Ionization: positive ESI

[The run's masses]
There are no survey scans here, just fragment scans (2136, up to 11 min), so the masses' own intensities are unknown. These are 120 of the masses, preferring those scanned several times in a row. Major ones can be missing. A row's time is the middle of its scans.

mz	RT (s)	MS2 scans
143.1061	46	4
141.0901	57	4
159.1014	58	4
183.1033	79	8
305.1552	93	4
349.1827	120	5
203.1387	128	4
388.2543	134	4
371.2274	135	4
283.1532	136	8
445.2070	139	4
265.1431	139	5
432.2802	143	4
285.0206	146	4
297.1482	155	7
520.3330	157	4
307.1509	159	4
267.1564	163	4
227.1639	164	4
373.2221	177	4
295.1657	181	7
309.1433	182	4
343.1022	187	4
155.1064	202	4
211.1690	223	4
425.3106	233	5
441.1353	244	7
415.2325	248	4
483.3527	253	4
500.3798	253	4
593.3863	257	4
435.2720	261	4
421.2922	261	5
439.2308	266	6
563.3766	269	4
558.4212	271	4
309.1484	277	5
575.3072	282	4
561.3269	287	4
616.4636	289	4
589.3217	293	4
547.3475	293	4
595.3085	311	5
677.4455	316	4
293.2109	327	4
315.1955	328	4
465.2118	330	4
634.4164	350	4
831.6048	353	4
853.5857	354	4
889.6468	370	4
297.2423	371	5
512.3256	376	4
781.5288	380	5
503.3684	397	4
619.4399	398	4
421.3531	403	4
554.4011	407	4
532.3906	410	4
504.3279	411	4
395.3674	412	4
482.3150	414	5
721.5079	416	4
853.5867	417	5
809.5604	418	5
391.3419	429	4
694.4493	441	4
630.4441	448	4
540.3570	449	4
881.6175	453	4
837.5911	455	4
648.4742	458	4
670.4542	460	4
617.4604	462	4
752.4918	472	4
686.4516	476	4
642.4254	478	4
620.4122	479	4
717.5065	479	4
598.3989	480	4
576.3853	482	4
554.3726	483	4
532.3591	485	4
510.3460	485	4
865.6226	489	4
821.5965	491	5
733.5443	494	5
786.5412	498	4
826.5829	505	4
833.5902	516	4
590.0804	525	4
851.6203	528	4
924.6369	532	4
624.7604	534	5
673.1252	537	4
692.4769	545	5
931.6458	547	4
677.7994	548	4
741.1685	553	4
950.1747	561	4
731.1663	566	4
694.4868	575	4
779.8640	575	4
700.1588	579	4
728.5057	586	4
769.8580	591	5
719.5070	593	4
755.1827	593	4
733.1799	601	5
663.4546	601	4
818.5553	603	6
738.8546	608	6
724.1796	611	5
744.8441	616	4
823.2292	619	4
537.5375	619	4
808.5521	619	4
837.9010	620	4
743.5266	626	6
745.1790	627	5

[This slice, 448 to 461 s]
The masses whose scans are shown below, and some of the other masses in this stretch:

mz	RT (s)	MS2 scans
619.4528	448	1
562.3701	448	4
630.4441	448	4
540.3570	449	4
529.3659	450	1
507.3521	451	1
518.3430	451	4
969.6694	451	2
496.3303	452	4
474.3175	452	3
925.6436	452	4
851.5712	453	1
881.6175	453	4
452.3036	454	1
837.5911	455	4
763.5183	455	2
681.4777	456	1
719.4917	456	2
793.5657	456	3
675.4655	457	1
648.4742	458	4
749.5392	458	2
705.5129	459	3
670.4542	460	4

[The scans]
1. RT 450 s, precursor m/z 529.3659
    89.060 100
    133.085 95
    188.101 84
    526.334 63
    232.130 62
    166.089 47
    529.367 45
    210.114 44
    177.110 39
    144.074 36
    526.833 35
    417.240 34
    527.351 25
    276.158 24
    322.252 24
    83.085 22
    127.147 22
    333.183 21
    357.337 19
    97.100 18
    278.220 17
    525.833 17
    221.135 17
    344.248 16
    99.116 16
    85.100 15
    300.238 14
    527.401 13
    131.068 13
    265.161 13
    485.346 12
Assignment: Small ions: 127.147 C9H19+, 99.116 C7H15+, 89.060 C4H9O2+, 83.085 C6H11+. Often a marker: 89.060 (polyethylene glycol unit); isomers are possible.

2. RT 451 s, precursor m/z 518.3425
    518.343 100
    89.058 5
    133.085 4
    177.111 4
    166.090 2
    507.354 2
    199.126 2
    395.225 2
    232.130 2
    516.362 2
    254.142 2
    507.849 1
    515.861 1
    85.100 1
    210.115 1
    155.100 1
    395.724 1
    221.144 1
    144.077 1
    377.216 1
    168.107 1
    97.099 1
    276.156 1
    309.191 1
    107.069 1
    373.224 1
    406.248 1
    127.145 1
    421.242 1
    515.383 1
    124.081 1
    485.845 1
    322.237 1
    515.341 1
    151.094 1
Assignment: Small ions: 144.077 C5H10N3O2+, 107.069 C4H11O3+.

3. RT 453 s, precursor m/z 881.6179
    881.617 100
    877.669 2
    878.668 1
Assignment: Best ion formula, uncertain: C44H90NaO15+. Another ion of the same compound would help confirm this.

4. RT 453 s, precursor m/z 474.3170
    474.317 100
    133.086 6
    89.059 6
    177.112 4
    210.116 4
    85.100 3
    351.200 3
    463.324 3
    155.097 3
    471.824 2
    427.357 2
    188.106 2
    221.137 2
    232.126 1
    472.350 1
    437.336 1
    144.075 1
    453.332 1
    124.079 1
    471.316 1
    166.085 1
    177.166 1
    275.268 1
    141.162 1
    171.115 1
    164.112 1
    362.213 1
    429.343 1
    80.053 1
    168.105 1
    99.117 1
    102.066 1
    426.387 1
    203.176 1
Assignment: Small ions: 133.086 C6H13O3+, 102.066 C3H8N3O+, 99.117 C7H15+, 89.059 C4H9O2+, 85.100 C6H13+. Often a marker: 133.086 (polyethylene glycol unit), 89.059 (polyethylene glycol unit); isomers are possible.

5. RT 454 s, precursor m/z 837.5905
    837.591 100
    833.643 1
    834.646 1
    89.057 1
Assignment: Best ion formula, uncertain: C42H86NaO14+. Another ion of the same compound would help confirm this.

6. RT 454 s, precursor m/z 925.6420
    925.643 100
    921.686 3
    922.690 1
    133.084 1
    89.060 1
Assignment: Best ion formula, uncertain: C46H94NaO16+. Another ion of the same compound would help confirm this.

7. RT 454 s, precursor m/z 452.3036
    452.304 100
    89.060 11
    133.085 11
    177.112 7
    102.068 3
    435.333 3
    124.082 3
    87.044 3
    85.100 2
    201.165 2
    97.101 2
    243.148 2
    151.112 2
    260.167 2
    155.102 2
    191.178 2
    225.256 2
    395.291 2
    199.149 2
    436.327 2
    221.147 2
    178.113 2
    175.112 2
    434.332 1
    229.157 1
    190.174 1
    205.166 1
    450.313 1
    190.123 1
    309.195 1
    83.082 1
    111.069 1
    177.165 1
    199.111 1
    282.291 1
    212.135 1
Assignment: Ranked ion formulas (unconfirmed): C22H46NO6S+, score 0.24. Small ions: 151.112 C10H15O+, 97.101 C7H13+, 89.060 C4H9O2+, 87.044 C4H7O2+. Often a marker: 89.060 (polyethylene glycol unit); isomers are possible.

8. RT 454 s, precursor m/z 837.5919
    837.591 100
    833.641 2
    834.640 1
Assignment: Best ion formula, uncertain: C42H86NaO14+. Another ion of the same compound would help confirm this.

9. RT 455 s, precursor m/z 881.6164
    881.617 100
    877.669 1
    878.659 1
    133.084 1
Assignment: The ion is C44H90NaO15+. Another ion of the same compound would help confirm this.

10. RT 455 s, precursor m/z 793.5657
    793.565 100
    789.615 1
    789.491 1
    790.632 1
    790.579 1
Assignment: Best ion formula, uncertain: C40H82NaO13+. Another ion of the same compound would help confirm this.

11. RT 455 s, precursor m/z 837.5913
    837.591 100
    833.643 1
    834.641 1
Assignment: Best ion formula, uncertain: C42H86NaO14+. Another ion of the same compound would help confirm this.

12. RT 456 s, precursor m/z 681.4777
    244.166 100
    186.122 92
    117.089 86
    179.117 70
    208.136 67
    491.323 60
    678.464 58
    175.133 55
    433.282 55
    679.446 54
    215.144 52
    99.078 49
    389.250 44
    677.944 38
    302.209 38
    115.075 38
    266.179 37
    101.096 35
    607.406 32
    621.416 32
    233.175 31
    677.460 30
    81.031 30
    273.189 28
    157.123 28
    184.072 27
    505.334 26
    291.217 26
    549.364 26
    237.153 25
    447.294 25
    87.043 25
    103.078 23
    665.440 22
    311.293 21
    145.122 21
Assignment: Small ions: 115.075 C6H11O2+.

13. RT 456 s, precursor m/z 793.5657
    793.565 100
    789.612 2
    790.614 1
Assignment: Best ion formula, uncertain: C40H82NaO13+. Another ion of the same compound would help confirm this.

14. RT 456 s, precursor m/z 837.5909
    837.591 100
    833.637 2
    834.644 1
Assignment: Best ion formula, uncertain: C42H86NaO14+. Another ion of the same compound would help confirm this.

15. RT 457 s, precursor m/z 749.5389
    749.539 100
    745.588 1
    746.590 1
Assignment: Best ion formula, uncertain: C38H78NaO12+. Another ion of the same compound would help confirm this.

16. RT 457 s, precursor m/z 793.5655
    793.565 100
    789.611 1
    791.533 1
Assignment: Best ion formula, uncertain: C40H82NaO13+. Another ion of the same compound would help confirm this.

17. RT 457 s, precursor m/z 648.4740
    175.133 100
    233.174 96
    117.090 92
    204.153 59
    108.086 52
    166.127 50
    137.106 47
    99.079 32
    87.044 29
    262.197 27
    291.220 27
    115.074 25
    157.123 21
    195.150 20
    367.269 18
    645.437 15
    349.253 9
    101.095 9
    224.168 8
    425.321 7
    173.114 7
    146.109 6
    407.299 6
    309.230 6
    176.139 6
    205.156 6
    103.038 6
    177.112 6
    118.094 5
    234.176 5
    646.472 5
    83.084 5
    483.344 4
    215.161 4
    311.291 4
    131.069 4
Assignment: Small ions: 157.123 C9H17O2+, 137.106 C8H13N2+, 103.038 C4H7O3+, 87.044 C4H7O2+.

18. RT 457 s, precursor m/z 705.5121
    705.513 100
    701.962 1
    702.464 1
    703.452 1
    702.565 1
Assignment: Best ion formula, uncertain: C36H74NaO11+. Another ion of the same compound would help confirm this.

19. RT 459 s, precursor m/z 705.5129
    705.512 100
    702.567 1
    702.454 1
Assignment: Best ion formula, uncertain: C36H74NaO11+. Another ion of the same compound would help confirm this.

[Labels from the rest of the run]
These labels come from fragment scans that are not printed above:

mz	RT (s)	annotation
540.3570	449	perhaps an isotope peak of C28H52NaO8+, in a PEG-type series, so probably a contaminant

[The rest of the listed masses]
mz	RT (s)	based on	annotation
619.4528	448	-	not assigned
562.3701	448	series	likely an ethoxylated polymer, in a series 44.026 Da apart in neutral mass
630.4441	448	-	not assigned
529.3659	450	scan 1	not assigned
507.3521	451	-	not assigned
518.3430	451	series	likely an ethoxylated polymer, in a series 44.026 Da apart in neutral mass
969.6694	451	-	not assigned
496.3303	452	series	likely an ethoxylated polymer, in a series 44.026 Da apart in neutral mass
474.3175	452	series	likely an ethoxylated polymer, in a series 44.026 Da apart in neutral mass
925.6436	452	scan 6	tentatively C46H94NaO16+
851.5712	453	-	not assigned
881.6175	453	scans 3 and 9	tentatively C44H90NaO15+
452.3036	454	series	likely an ethoxylated polymer, in a series 44.026 Da apart in neutral mass
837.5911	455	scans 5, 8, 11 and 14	tentatively C42H86NaO14+
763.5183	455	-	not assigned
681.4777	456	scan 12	not assigned
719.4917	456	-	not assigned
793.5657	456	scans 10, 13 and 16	tentatively C40H82NaO13+
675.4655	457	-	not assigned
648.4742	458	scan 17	not assigned
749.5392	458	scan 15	tentatively C38H78NaO12+
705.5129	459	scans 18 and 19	tentatively C36H74NaO11+
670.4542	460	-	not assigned